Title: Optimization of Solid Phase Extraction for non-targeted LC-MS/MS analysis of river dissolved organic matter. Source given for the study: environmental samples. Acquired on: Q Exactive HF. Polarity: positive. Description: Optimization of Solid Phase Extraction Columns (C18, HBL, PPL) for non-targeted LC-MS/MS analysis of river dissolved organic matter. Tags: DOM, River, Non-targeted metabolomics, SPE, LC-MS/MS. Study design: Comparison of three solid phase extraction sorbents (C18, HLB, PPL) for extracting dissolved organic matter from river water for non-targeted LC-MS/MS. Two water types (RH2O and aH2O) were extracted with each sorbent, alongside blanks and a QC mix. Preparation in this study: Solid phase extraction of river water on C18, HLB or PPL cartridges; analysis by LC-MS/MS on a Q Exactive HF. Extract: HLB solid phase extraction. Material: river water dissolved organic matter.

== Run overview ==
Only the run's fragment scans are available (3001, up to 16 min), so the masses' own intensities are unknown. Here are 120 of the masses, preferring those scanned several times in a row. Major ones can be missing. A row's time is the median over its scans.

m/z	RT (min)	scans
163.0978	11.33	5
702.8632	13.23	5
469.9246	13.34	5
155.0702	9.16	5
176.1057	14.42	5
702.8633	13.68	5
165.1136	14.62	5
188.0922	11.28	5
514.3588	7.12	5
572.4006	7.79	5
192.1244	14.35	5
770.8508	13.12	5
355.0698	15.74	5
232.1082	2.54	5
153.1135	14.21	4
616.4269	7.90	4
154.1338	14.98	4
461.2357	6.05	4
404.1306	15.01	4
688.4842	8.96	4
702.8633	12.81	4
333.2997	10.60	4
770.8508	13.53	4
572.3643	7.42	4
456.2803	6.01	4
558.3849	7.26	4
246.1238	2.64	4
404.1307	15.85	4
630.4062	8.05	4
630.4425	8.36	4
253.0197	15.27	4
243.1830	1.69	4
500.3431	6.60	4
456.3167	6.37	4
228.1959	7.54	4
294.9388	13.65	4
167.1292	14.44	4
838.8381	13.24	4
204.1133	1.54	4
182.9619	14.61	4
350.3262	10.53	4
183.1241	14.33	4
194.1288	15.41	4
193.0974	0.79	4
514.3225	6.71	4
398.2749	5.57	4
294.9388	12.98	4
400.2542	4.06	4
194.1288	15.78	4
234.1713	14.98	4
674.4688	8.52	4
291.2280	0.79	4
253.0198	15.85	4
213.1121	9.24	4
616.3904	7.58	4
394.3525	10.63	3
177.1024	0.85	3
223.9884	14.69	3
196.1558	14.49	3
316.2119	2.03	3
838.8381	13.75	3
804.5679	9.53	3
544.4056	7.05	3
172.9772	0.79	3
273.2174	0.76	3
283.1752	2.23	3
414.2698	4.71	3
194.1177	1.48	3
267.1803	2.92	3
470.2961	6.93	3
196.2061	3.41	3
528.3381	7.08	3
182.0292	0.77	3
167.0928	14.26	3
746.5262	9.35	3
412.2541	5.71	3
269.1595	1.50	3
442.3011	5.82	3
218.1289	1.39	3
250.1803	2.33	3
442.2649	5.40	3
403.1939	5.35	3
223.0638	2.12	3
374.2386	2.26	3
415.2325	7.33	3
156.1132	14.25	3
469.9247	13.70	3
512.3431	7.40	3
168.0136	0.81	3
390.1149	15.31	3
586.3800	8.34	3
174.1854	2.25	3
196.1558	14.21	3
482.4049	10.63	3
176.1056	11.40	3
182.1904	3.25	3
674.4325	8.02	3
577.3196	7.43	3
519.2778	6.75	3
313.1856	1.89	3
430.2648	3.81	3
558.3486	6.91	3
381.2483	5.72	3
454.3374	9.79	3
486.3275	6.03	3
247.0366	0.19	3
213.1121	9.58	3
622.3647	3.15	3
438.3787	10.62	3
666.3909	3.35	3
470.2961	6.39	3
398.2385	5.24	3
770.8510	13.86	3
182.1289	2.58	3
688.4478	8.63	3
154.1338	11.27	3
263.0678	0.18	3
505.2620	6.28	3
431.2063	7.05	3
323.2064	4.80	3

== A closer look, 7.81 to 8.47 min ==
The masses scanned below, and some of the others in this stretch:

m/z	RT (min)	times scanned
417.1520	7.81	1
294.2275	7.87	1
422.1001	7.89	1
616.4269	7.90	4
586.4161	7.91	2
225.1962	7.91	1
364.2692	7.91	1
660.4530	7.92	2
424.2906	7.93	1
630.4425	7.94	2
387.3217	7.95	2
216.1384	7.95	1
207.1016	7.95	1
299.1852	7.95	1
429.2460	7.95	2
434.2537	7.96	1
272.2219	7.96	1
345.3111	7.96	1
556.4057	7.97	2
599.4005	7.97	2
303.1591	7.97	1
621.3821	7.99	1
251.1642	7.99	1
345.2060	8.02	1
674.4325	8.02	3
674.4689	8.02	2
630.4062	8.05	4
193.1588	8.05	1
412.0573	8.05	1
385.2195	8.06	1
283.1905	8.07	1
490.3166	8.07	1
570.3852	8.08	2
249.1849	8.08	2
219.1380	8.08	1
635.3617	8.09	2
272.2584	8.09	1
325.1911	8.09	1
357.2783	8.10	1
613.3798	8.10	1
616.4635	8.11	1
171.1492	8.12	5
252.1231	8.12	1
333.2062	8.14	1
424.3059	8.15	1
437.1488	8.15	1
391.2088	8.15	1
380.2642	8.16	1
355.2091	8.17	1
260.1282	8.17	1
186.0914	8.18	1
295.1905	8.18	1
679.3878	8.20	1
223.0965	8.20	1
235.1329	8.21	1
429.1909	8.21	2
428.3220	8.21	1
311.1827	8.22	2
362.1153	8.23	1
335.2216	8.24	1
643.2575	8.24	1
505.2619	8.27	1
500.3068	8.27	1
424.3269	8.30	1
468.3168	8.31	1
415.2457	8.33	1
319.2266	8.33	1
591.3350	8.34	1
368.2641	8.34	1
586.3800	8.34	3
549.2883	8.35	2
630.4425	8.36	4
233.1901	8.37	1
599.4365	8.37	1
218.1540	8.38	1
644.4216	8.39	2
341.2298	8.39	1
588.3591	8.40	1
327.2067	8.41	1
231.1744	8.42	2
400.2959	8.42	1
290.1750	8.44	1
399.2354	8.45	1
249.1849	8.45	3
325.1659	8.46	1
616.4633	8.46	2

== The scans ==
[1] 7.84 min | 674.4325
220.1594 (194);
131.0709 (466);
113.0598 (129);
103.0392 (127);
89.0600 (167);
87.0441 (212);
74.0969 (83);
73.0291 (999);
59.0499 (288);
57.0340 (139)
Ion C31H64NO14+, likely [M+NH4]+ of C31H60O14; structure open. This scan alone may not settle the call. Estimated probability 0.83.
Chance of each structure:
  CC(C)(C)OC(=O)CCOCCOCCOCCOCCOCCOCCOCCOCCOCCOCC(=O)OC(C)(C)C as [M+NH4]+ (0.07)
  COCCOCCOCCOCCOCCOCCOCCOCCOCCOCCOCCOCCN(C)C(=O)OC(C)(C)C as [M+H]+ (0.04)
  not listed (0.89)
Annotated peaks:
  131.0709: C6H11O3+
  113.0598: C6H9O2+
  103.0392: C4H7O3+
  89.0600: C4H9O2+
  87.0441: C4H7O2+
  73.0291: C3H5O2+
  59.0499: C3H7O+
  57.0340: C3H5O+

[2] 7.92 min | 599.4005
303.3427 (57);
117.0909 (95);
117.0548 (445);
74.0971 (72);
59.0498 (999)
Best ion formula, uncertain: C29H59O12+. Another ion of the same compound would help confirm this. Estimated probability 0.80.
Annotated peaks:
  117.0909: C6H13O2+
  117.0548: C5H9O3+
  59.0498: C3H7O+

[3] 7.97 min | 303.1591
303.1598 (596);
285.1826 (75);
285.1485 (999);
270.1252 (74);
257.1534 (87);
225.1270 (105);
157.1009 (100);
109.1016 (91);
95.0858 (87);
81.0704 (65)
Ion formula C18H23O4+; adduct and structure open. Estimated probability 1.00.
Annotated peaks:
  303.1598: C18H23O4+ precursor
  285.1485: C18H21O3+ loss of H2O
  257.1534: C17H21O2+ loss of CH2O2
  225.1270: C16H17O+ loss of C2H6O3
  157.1009: C12H13+ loss of C6H10O4
  109.1016: C8H13+ loss of C10H10O4
  95.0858: C7H11+
  81.0704: C6H9+

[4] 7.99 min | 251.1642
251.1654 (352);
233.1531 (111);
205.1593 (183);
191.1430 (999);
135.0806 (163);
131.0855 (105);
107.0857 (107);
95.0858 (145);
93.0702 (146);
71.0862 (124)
Ion formula C15H23O3+; adduct and structure open. Estimated probability 1.00.
Annotated peaks:
  251.1654: C15H23O3+ precursor
  233.1531: C15H21O2+ loss of H2O
  205.1593: C14H21O+ loss of CH2O2
  191.1430: C13H19O+ loss of C2H4O2
  135.0806: C9H11O+ loss of C6H12O2
  131.0855: C10H11+ loss of C5H12O3
  107.0857: C8H11+ loss of C7H12O3
  95.0858: C7H11+ loss of C8H12O3
  93.0702: C7H9+ loss of C8H14O3
  71.0862: C5H11+ loss of C10H12O3

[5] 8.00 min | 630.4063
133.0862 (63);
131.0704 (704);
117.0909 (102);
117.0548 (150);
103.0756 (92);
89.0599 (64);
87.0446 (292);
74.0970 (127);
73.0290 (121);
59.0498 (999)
Ion C29H60NO13+, likely [M+NH4]+ of C29H56O13; structure open. Estimated probability 0.84.
Annotated peaks:
  133.0862: C6H13O3+
  131.0704: C6H11O3+
  117.0909: C6H13O2+
  117.0548: C5H9O3+
  103.0756: C5H11O2+
  89.0599: C4H9O2+
  87.0446: C4H7O2+
  73.0290: C3H5O2+
  59.0498: C3H7O+

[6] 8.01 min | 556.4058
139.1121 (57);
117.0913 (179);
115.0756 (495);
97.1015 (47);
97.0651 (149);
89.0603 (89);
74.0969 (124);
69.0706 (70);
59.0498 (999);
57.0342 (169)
Ion C27H58NO10+, likely [M+NH4]+ of C27H54O10; structure open. Estimated probability 0.93. Likely class: Organooxygen compounds.
Chance of each structure for C27H54O10 [M+NH4]+:
  CC(O)COC(C)COC(C)COC(C)COC(C)COC(C)COC(C)COC(C)COCC1CO1 (in silico) (0.11)
  CC(CO)OCC(C)OCC(C)OCC(C)OCC(C)OCC(C)OCC(C)OCC(C)OCC1CO1 (in silico) (0.03)
  not listed (0.86)
Annotated peaks:
  139.1121: C9H15O+
  117.0913: C6H13O2+
  115.0756: C6H11O2+
  97.1015: C7H13+
  97.0651: C6H9O+
  89.0603: C4H9O2+
  69.0706: C5H9+
  59.0498: C3H7O+
  57.0342: C3H5O+

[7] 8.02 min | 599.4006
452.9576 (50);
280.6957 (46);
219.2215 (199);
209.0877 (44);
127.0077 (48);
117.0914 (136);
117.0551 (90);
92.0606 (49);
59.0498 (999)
Best ion formula, uncertain: C29H59O12+. Another ion of the same compound would help confirm this. Estimated probability 0.80.
Annotated peaks:
  117.0914: C6H13O2+
  117.0551: C5H9O3+
  59.0498: C3H7O+

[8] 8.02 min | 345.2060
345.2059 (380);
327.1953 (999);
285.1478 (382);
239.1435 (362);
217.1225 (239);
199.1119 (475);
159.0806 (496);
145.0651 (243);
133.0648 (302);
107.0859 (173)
Ion C21H29O4+, likely [M+H]+ of C21H28O4; structure open. Estimated probability 0.72.
Chance of each structure for C21H28O4 [M+H]+:
  Methyl 15-hydroxy-7-oxodehydroabietate, COC(=O)C1(C)CCCC2(C)c3ccc(C(C)(C)O)cc3C(=O)CC12 (0.08)
  CC(C)c1cc2c(cc1C(=O)O)C1(C)CCCC(C)(C(=O)O)C1CC2 (0.07)
  CC12CCC3c4ccc(O)cc4CCC3C1C(CCC(=O)O)CC2O (0.04)
  CCC(C)(O)c1ccc2c(c1)C(=O)CC1C(C)(C(=O)O)CCCC21C (in silico) (0.03)
  not listed (0.78)
Annotated peaks:
  345.2059: C21H29O4+ precursor
  327.1953: C21H27O3+ loss of H2O
  239.1435: C17H19O+ loss of C4H10O3
  217.1225: C14H17O2+ loss of C7H12O2
  199.1119: C14H15O+ loss of C7H14O3
  159.0806: C11H11O+ loss of C10H18O3
  145.0651: C10H9O+
  133.0648: C9H9O+
  107.0859: C8H11+

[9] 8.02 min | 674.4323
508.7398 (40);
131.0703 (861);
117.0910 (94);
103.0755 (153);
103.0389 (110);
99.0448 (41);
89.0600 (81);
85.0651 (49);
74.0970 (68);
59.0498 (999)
Ion C31H64NO14+, likely [M+NH4]+ of C31H60O14; structure open. Estimated probability 0.89.
Chance of each structure:
  CC(C)(C)OC(=O)CCOCCOCCOCCOCCOCCOCCOCCOCCOCCOCC(=O)OC(C)(C)C as [M+NH4]+ (0.09)
  COCCOCCOCCOCCOCCOCCOCCOCCOCCOCCOCCOCCN(C)C(=O)OC(C)(C)C as [M+H]+ (0.04)
  not listed (0.87)
Annotated peaks:
  131.0703: C6H11O3+
  117.0910: C6H13O2+
  103.0755: C5H11O2+
  103.0389: C4H7O3+
  99.0448: C5H7O2+
  89.0600: C4H9O2+
  85.0651: C5H9O+
  59.0498: C3H7O+

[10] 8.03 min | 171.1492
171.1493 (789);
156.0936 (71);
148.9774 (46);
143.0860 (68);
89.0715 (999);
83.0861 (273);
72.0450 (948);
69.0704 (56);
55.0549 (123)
Ion C9H19N2O+, likely [M+H]+ of C9H18N2O; structure open. Estimated probability 0.90.
Chance of each structure for C9H18N2O [M+H]+:
  3-Cyclohexyl-1,1-dimethylurea, CN(C)C(=O)NC1CCCCC1 (0.24)
  not listed (0.76)
Annotated peaks:
  171.1493: C9H19N2O+ precursor
  89.0715: C3H9N2O+ loss of C6H10
  83.0861: C6H11+ loss of C3H8N2O
  72.0450: C3H6NO+ loss of C6H13N
  69.0704: C5H9+ loss of C4H10N2O
  55.0549: C4H7+ loss of C5H12N2O

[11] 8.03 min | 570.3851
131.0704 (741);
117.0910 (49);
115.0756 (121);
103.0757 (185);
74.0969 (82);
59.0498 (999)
Best ion formula, uncertain: C27H56NO11+. Estimated probability 0.76.
Annotated peaks:
  131.0704: C6H11O3+
  117.0910: C6H13O2+
  115.0756: C6H11O2+
  103.0757: C5H11O2+
  59.0498: C3H7O+

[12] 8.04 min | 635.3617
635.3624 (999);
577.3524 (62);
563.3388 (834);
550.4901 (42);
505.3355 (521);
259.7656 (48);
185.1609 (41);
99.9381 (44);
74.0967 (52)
Elutes with scan 5, and together they fit one molecule, C29H56O13, as [M+NH4]+ there and [M+Na]+ here. That would make the ion C29H56NaO13+.

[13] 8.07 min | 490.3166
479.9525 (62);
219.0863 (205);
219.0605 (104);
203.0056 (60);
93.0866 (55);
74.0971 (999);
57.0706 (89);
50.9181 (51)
Best ion formula, uncertain: C28H44NO6+. Estimated probability 0.51.
Chance of each structure for C28H43NO6 [M+H]+:
  C=C1CCC2C(C)(COC(C)=O)C(OC(C)=O)CCC2(C)C1CC(NCCCC)C1=CCOC1=O (0.14)
  not listed (0.86)
Annotated peaks:
  219.0863: C9H15O6+
  74.0971: C4H12N+
  57.0706: C4H9+

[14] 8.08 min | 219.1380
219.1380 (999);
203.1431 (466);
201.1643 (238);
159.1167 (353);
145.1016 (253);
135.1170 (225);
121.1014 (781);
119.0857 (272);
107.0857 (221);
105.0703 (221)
Ion formula C14H19O2+; adduct and structure open. Estimated probability 0.99.
Annotated peaks:
  219.1380: C14H19O2+ precursor
  159.1167: C12H15+ loss of C2H4O2
  145.1016: C11H13+ loss of C3H6O2
  135.1170: C10H15+ loss of C4H4O2
  121.1014: C9H13+ loss of C5H6O2
  119.0857: C9H11+ loss of C5H8O2
  107.0857: C8H11+ loss of C6H8O2
  105.0703: C8H9+ loss of C6H10O2

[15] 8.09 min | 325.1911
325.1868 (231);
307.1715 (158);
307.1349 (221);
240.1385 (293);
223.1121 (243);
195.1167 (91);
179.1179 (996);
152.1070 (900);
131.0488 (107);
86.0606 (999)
Ion formula C20H25N2O2+; adduct and structure open. Estimated probability 0.98.
Annotated peaks:
  240.1385: C16H18NO+ loss of C4H7NO
  223.1121: C16H15O+ loss of C4H10N2O
  195.1167: C15H15+ loss of C5H10N2O2
  179.1179: C10H15N2O+ loss of C10H10O
  152.1070: C9H14NO+ loss of C11H11NO
  131.0488: C9H7O+ loss of C11H18N2O
  86.0606: C4H8NO+

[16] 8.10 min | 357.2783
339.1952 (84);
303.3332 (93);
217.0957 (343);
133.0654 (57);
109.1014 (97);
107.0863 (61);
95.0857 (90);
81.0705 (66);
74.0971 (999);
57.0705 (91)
By mass alone: 109.1014 C8H13+, 95.0857 C7H11+.

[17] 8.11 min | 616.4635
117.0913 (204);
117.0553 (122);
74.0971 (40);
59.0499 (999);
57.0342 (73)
[M+NH4]+ of C30H62O11, probably PPG (10), CC(O)COC(C)COC(C)COC(C)COC(C)COC(C)COC(C)COC(C)COC(C)COC(C)CO. Estimated probability 0.80. Likely class: Organooxygen compounds.
Chance of each structure for C30H62O11 [M+NH4]+:
  PPG (10), CC(O)COC(C)COC(C)COC(C)COC(C)COC(C)COC(C)COC(C)COC(C)COC(C)CO (0.80)
  CC(O)COC(C)COC(C)COC(C)COC(C)COCC(C)OCC(C)OCC(C)OCC(C)OCC(C)O (0.06)
  not listed (0.14)
Annotated peaks:
  117.0913: C6H13O2+
  117.0553: C5H9O3+
  59.0499: C3H7O+
  57.0342: C3H5O+

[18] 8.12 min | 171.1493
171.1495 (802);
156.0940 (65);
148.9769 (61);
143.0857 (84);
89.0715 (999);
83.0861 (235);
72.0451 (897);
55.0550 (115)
Ion C9H19N2O+, likely [M+H]+ of C9H18N2O; structure open. Estimated probability 0.90.
Chance of each structure for C9H18N2O [M+H]+:
  3-Cyclohexyl-1,1-dimethylurea, CN(C)C(=O)NC1CCCCC1 (0.24)
  not listed (0.76)
Annotated peaks:
  171.1495: C9H19N2O+ precursor
  89.0715: C3H9N2O+ loss of C6H10
  83.0861: C6H11+ loss of C3H8N2O
  72.0451: C3H6NO+ loss of C6H13N
  55.0550: C4H7+ loss of C5H12N2O

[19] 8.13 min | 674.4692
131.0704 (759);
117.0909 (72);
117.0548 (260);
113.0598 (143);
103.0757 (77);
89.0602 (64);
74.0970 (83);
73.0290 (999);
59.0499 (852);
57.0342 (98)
Ion C32H68NO13+, likely [M+NH4]+ of C32H64O13; structure open. Estimated probability 0.76.
Annotated peaks:
  131.0704: C6H11O3+
  117.0909: C6H13O2+
  117.0548: C5H9O3+
  113.0598: C6H9O2+
  103.0757: C5H11O2+
  89.0602: C4H9O2+
  73.0290: C3H5O2+
  59.0499: C3H7O+
  57.0342: C3H5O+

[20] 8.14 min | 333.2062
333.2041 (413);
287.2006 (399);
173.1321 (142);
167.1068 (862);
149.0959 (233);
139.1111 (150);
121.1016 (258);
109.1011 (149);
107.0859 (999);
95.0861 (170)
Ion formula C20H29O4+; adduct and structure open. Estimated probability 1.00.
Annotated peaks:
  333.2041: C20H29O4+ precursor
  287.2006: C19H27O2+ loss of CH2O2
  173.1321: C13H17+ loss of C7H12O4
  167.1068: C10H15O2+ loss of C10H14O2
  149.0959: C10H13O+ loss of C10H16O3
  139.1111: C9H15O+ loss of C11H14O3
  121.1016: C9H13+
  109.1011: C8H13+
  107.0859: C8H11+
  95.0861: C7H11+

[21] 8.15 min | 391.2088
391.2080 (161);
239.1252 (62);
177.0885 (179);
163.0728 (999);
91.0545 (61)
Best ion formula, uncertain: C20H32NaO6+. Another ion of the same compound would help confirm this. Estimated probability 0.69.
Annotated peaks:
  391.2080: C20H32NaO6+ precursor
  239.1252: C11H20NaO4+ loss of C9H12O2
  177.0885: C9H14NaO2+
  163.0728: C8H12NaO2+
  91.0545: C7H7+

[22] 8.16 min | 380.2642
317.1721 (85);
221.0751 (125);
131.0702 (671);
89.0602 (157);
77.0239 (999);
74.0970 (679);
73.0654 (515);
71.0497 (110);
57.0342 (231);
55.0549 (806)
Ion formula C18H38NO7+; adduct and structure open. Estimated probability 0.92.
Annotated peaks:
  131.0702: C6H11O3+
  89.0602: C4H9O2+
  77.0239: C2H5O3+
  73.0654: C4H9O+
  71.0497: C4H7O+
  57.0342: C3H5O+
  55.0549: C4H7+

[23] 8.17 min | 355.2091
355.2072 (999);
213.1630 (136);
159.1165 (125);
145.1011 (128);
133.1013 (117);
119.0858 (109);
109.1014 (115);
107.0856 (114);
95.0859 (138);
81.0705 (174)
By mass alone: 145.1011 C11H13+, 133.1013 C10H13+, 119.0858 C9H11+, 109.1014 C8H13+, 107.0856 C8H11+, 95.0859 C7H11+.

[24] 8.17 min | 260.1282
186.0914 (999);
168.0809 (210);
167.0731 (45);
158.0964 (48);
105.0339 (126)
Ion C15H18NO3+, likely [M+H]+ of C15H17NO3; structure open. Estimated probability 0.75.
Annotated peaks:
  186.0914: C12H12NO+ loss of C3H6O2
  168.0809: C12H10N+ loss of C3H8O3
  158.0964: C11H12N+ loss of C4H6O3
  105.0339: C7H5O+ loss of C8H13NO2

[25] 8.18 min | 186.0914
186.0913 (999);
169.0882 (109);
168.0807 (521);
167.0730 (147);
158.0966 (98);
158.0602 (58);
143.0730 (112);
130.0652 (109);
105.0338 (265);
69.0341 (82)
Ion formula C12H12NO+; adduct and structure open. Estimated probability 0.99.
Annotated peaks:
  186.0913: C12H12NO+ precursor
  169.0882: C12H11N+•
  168.0807: C12H10N+ loss of H2O
  167.0730: C12H9N+•
  158.0966: C11H12N+ loss of CO
  158.0602: C10H8NO+ loss of C2H4
  143.0730: C10H9N+•
  130.0652: C9H8N+ loss of C3H4O
  105.0338: C7H5O+ loss of C5H7N
  69.0341: C4H5O+ loss of C8H7N

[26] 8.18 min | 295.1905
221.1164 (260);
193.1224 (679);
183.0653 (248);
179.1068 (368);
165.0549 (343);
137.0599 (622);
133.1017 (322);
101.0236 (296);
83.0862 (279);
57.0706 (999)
Ion formula C17H27O4+; adduct and structure open. Estimated probability 0.99.
Annotated peaks:
  193.1224: C12H17O2+ loss of C5H10O2
  183.0653: C9H11O4+ loss of C8H16
  179.1068: C11H15O2+ loss of C6H12O2
  165.0549: C9H9O3+ loss of C8H18O
  137.0599: C8H9O2+ loss of C9H18O2
  133.1017: C10H13+ loss of C7H14O4
  101.0236: C4H5O3+ loss of C13H22O
  83.0862: C6H11+
  57.0706: C4H9+

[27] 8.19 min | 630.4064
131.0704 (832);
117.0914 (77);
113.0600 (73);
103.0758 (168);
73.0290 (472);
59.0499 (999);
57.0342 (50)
Ion C29H60NO13+, likely [M+NH4]+ of C29H56O13; structure open. Estimated probability 0.86.
Annotated peaks:
  131.0704: C6H11O3+
  117.0914: C6H13O2+
  113.0600: C6H9O2+
  103.0758: C5H11O2+
  73.0290: C3H5O2+
  59.0499: C3H7O+
  57.0342: C3H5O+

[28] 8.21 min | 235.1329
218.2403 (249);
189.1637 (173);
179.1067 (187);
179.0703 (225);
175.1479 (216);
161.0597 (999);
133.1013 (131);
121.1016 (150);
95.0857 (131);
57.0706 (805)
Ion C14H19O3+, likely [M+H]+ of C14H18O3; structure open. Estimated probability 0.84.
Annotated peaks:
  179.1067: C11H15O2+ loss of C3H4O
  179.0703: C10H11O3+ loss of C4H8
  161.0597: C10H9O2+ loss of C4H10O
  133.1013: C10H13+ loss of C4H6O3
  121.1016: C9H13+ loss of C5H6O3
  95.0857: C7H11+ loss of C7H8O3
  57.0706: C4H9+ loss of C10H10O3

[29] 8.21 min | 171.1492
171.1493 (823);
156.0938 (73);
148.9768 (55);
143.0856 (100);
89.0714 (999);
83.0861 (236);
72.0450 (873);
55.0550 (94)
Ion C9H19N2O+, likely [M+H]+ of C9H18N2O; structure open. Estimated probability 0.89.
Chance of each structure for C9H18N2O [M+H]+:
  3-Cyclohexyl-1,1-dimethylurea, CN(C)C(=O)NC1CCCCC1 (0.24)
  not listed (0.76)
Annotated peaks:
  171.1493: C9H19N2O+ precursor
  89.0714: C3H9N2O+ loss of C6H10
  83.0861: C6H11+ loss of C3H8N2O
  72.0450: C3H6NO+ loss of C6H13N
  55.0550: C4H7+ loss of C5H12N2O

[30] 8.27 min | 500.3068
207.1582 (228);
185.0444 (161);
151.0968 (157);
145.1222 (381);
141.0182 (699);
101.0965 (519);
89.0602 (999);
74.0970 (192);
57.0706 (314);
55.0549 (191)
By mass alone: 151.0968 C6H15O4+, 145.1222 C8H17O2+, 141.0182 C6H5O4+, 101.0965 C6H13O+, 89.0602 C4H9O2+.

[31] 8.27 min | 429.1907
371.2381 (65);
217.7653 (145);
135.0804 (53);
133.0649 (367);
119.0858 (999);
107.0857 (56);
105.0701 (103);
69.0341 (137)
Ion formula C24H29O7+; adduct and structure open. Estimated probability 0.94.
Annotated peaks:
  135.0804: C9H11O+
  133.0649: C9H9O+
  119.0858: C9H11+
  107.0857: C8H11+
  105.0701: C8H9+
  69.0341: C4H5O+

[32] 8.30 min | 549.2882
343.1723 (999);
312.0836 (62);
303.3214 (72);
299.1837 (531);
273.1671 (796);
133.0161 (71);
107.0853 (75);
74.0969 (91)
By mass alone: 107.0853 C8H11+, 74.0969 C4H12N+.

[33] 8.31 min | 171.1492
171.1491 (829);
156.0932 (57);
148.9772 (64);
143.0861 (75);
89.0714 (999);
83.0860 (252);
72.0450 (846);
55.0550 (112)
Ion C9H19N2O+, likely [M+H]+ of C9H18N2O; structure open. Estimated probability 0.90.
Chance of each structure for C9H18N2O [M+H]+:
  3-Cyclohexyl-1,1-dimethylurea, CN(C)C(=O)NC1CCCCC1 (0.24)
  not listed (0.76)
Annotated peaks:
  171.1491: C9H19N2O+ precursor
  89.0714: C3H9N2O+ loss of C6H10
  83.0860: C6H11+ loss of C3H8N2O
  72.0450: C3H6NO+ loss of C6H13N
  55.0550: C4H7+ loss of C5H12N2O

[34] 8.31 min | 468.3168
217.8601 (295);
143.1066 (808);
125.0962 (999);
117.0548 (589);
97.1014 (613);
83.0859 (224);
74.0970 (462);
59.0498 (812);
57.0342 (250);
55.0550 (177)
Best ion formula, uncertain: C22H46NO9+. Estimated probability 0.79.
Annotated peaks:
  143.1066: C8H15O2+
  125.0962: C8H13O+
  117.0548: C5H9O3+
  97.1014: C7H13+
  83.0859: C6H11+
  59.0498: C3H7O+
  57.0342: C3H5O+
  55.0550: C4H7+

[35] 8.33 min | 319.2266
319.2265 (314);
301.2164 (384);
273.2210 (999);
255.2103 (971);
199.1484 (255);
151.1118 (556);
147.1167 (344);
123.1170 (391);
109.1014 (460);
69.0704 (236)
Ion C20H31O3+, likely [M+H]+ of C20H30O3; structure open. Estimated probability 0.81. Likely class: Prenol lipids.
Chance of each structure:
  Isosteviol, CC12CCC3C(CCC4C(C)(C(=O)O)CCCC34C)(CC1=O)C2 as [M+H]+ (0.12)
  Steviol, C=C1CC23CCC4C(C)(C(=O)O)CCCC4(C)C2CCC1(O)C3 as [M+H]+ (0.09)
  C=C1CCC2C(C)(C(=O)O)CCCC2(C)C1CCC(=CCO)CO as [M+H-H2O]+ (0.07)
  CC(C)C1=CC2(O)CCC3C(C)(C)CCCC34C(=O)OC24CC1 as [M+H]+ (0.05)
  not listed (0.67)
Annotated peaks:
  319.2265: C20H31O3+ precursor
  301.2164: C20H29O2+ loss of H2O
  273.2210: C19H29O+ loss of CH2O2
  255.2103: C19H27+ loss of CH2O2 + H2O
  199.1484: C15H19+ loss of C5H12O3
  151.1118: C10H15O+ loss of C10H16O2
  147.1167: C11H15+ loss of C9H16O3
  123.1170: C9H15+ loss of C11H16O3
  109.1014: C8H13+
  69.0704: C5H9+

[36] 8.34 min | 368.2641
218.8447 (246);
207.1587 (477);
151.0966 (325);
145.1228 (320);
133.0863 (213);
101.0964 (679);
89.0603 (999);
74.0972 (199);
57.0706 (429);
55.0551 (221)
Ion C17H38NO7+, likely [M+NH4]+ of C17H34O7; structure open. Estimated probability 0.97.
Annotated peaks:
  207.1587: C10H23O4+ loss of C7H15NO3
  151.0966: C6H15O4+
  145.1228: C8H17O2+
  133.0863: C6H13O3+
  101.0964: C6H13O+
  89.0603: C4H9O2+
  57.0706: C4H9+
  55.0551: C4H7+

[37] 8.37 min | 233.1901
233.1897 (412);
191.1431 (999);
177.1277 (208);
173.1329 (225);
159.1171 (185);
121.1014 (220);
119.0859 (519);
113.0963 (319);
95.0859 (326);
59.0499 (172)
Ion formula C16H25O+; adduct and structure open. Estimated probability 1.00.
Annotated peaks:
  233.1897: C16H25O+ precursor
  191.1431: C13H19O+ loss of C3H6
  177.1277: C12H17O+ loss of C4H8
  173.1329: C13H17+ loss of C3H8O
  159.1171: C12H15+ loss of C4H10O
  121.1014: C9H13+ loss of C7H12O
  119.0859: C9H11+ loss of C7H14O
  113.0963: C7H13O+ loss of C9H12
  95.0859: C7H11+ loss of C9H14O
  59.0499: C3H7O+ loss of C13H18

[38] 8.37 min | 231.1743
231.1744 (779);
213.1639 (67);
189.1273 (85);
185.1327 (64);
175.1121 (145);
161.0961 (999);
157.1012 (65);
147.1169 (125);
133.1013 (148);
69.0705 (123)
Ion formula C16H23O+; adduct and structure open. Estimated probability 0.99.
Annotated peaks:
  231.1744: C16H23O+ precursor
  213.1639: C16H21+ loss of H2O
  189.1273: C13H17O+ loss of C3H6
  185.1327: C14H17+ loss of C2H6O
  175.1121: C12H15O+ loss of C4H8
  161.0961: C11H13O+ loss of C5H10
  157.1012: C12H13+ loss of C4H10O
  147.1169: C11H15+ loss of C5H8O
  133.1013: C10H13+ loss of C6H10O
  69.0705: C5H9+ loss of C11H14O

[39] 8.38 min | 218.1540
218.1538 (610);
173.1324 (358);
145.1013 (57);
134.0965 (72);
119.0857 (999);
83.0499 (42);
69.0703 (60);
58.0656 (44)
Ion formula C14H20NO+; adduct and structure open. Estimated probability 0.99. Likely class: Benzene and substituted derivatives.
Annotated peaks:
  218.1538: C14H20NO+ precursor
  173.1324: C13H17+ loss of CH3NO
  145.1013: C11H13+ loss of C3H7NO
  134.0965: C9H12N+ loss of C5H8O
  119.0857: C9H11+ loss of C5H9NO
  83.0499: C5H7O+ loss of C9H13N
  69.0703: C5H9+ loss of C9H11NO
  58.0656: C3H8N+ loss of C11H12O

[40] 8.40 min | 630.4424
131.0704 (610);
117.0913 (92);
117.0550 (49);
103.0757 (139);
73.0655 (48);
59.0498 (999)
Ion C30H64NO12+, likely [M+NH4]+ of C30H60O12; structure open. Estimated probability 0.95.
Chance of each structure for C30H60O12 [M+NH4]+:
  CC(O)COC(C)COC(C)COC(C)COC(C)COC(C)COC(C)COC(C)COC(C)COC(C)C(=O)O (in silico) (0.11)
  CC(O)COC(C)COC(C)COC(C)COC(C)COC(C)COC(C)COC(C)COC(C)COCCC(=O)O (0.04)
  not listed (0.85)
Annotated peaks:
  131.0704: C6H11O3+
  117.0913: C6H13O2+
  117.0550: C5H9O3+
  103.0757: C5H11O2+
  73.0655: C4H9O+
  59.0498: C3H7O+

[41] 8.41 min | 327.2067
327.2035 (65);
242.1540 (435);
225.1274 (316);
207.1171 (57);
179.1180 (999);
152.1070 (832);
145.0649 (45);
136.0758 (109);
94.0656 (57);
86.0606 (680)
Ion formula C20H27N2O2+; adduct and structure open. Estimated probability 0.95.
Annotated peaks:
  327.2035: C20H27N2O2+ precursor
  242.1540: C16H20NO+ loss of C4H7NO
  225.1274: C16H17O+ loss of C4H10N2O
  207.1171: C16H15+ loss of C4H12N2O2
  179.1180: C10H15N2O+ loss of C10H12O
  152.1070: C9H14NO+ loss of C11H13NO
  145.0649: C10H9O+ loss of C10H18N2O
  136.0758: C8H10NO+ loss of C12H17NO
  94.0656: C6H8N+
  86.0606: C4H8NO+

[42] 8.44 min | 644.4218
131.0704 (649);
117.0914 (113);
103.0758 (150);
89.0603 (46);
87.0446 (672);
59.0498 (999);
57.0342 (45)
Ion C30H62NO13+, likely [M+NH4]+ of C30H58O13; structure open. Estimated probability 0.87.
Annotated peaks:
  131.0704: C6H11O3+
  117.0914: C6H13O2+
  103.0758: C5H11O2+
  89.0603: C4H9O2+
  87.0446: C4H7O2+
  59.0498: C3H7O+
  57.0342: C3H5O+

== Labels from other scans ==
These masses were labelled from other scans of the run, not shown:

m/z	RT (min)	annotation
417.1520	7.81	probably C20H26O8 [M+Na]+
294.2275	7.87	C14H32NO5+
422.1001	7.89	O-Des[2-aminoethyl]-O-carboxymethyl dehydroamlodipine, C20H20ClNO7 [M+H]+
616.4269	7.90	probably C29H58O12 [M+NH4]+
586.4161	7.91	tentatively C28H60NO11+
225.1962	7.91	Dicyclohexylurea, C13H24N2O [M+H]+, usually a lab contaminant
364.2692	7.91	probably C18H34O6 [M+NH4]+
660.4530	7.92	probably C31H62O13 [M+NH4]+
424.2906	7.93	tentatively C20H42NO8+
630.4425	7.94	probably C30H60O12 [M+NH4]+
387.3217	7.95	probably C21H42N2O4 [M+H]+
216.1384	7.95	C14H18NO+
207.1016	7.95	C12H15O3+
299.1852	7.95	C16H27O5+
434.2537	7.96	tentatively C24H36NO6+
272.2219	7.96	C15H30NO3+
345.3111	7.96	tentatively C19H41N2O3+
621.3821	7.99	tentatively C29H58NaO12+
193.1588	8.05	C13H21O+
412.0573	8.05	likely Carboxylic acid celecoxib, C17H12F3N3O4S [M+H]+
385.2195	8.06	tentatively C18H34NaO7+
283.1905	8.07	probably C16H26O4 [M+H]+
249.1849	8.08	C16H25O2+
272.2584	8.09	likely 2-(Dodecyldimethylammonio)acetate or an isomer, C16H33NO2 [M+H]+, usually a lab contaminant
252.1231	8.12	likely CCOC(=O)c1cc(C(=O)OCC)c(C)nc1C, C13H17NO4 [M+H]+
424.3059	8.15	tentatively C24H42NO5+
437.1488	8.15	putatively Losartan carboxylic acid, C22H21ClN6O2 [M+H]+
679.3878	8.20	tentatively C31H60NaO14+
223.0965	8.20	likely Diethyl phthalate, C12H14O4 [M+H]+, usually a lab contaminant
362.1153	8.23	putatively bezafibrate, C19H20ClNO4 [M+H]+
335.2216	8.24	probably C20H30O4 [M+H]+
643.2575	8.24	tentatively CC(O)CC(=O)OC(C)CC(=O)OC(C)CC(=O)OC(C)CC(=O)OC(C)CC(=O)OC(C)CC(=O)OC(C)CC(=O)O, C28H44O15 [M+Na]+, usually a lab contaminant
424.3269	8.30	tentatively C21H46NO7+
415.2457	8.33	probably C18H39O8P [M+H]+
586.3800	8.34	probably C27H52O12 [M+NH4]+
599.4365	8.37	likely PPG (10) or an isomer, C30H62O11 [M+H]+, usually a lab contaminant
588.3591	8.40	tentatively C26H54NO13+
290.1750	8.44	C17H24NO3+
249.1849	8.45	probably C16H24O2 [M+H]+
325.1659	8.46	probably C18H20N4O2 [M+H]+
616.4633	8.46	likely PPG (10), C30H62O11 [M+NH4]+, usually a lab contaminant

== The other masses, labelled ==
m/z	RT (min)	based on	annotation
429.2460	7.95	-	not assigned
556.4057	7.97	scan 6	probably C27H54O10 [M+NH4]+
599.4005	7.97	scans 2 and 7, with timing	probably [M+H]+ of the molecule that gives 616.4269 (C29H58O12)
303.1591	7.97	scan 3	C18H23O4+
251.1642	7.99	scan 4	C15H23O3+
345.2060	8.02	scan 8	probably C21H28O4 [M+H]+
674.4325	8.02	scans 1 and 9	probably C31H60O14 [M+NH4]+
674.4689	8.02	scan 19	probably C32H64O13 [M+NH4]+
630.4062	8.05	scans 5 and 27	probably C29H56O13 [M+NH4]+
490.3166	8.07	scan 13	tentatively C28H44NO6+
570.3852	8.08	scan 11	tentatively C27H56NO11+
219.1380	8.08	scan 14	C14H19O2+
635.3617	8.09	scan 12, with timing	probably [M+Na]+ of the molecule that gives 630.4062 (C29H56O13)
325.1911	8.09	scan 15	C20H25N2O2+
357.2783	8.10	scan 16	not assigned
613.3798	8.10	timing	probably [M+H]+ of the molecule that gives 630.4062 (C29H56O13)
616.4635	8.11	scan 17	likely PPG (10), C30H62O11 [M+NH4]+, usually a lab contaminant
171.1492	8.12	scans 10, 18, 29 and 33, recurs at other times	probably C9H18N2O [M+H]+ (perhaps background, or a peak's tail)
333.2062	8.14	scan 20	C20H29O4+
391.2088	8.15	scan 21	tentatively C20H32NaO6+
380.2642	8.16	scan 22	C18H38NO7+
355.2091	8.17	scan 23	not assigned
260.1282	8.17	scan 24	probably C15H17NO3 [M+H]+
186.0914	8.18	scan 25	C12H12NO+
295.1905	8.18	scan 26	C17H27O4+
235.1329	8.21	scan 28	probably C14H18O3 [M+H]+
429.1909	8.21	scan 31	C24H29O7+
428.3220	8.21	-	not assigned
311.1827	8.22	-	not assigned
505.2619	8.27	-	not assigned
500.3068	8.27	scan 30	not assigned
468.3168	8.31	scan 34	tentatively C22H46NO9+
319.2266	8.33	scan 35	probably C20H30O3 [M+H]+
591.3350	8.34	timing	probably [M+Na]+ of the molecule that gives 586.3800 (C27H52O12)
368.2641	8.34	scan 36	probably C17H34O7 [M+NH4]+, in a PEG-type series, so probably a contaminant
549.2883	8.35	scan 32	not assigned
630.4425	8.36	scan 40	probably C30H60O12 [M+NH4]+
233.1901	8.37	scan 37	C16H25O+
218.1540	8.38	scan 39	C14H20NO+
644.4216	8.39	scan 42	probably C30H58O13 [M+NH4]+
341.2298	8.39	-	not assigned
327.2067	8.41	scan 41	C20H27N2O2+
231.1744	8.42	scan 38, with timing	probably [M+H-H2O]+ of the molecule that gives 249.1849 (C16H24O2)
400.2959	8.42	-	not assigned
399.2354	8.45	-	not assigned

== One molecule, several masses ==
- At 7.90 min, 2 masses probably come from one molecule, C29H58O12: 616.4269 [M+NH4]+ and 599.4005 [M+H]+.
- At 8.05 min, 3 masses probably come from one molecule, C29H56O13: 630.4062 [M+NH4]+, 613.3798 [M+H]+ and 635.3617 [M+Na]+.
- At 8.34 min, 2 masses probably come from one molecule, C27H52O12: 586.3800 [M+NH4]+ and 591.3350 [M+Na]+.
- At 8.45 min, 2 masses probably come from one molecule, C16H24O2: 249.1849 [M+H]+ and 231.1744 [M+H-H2O]+.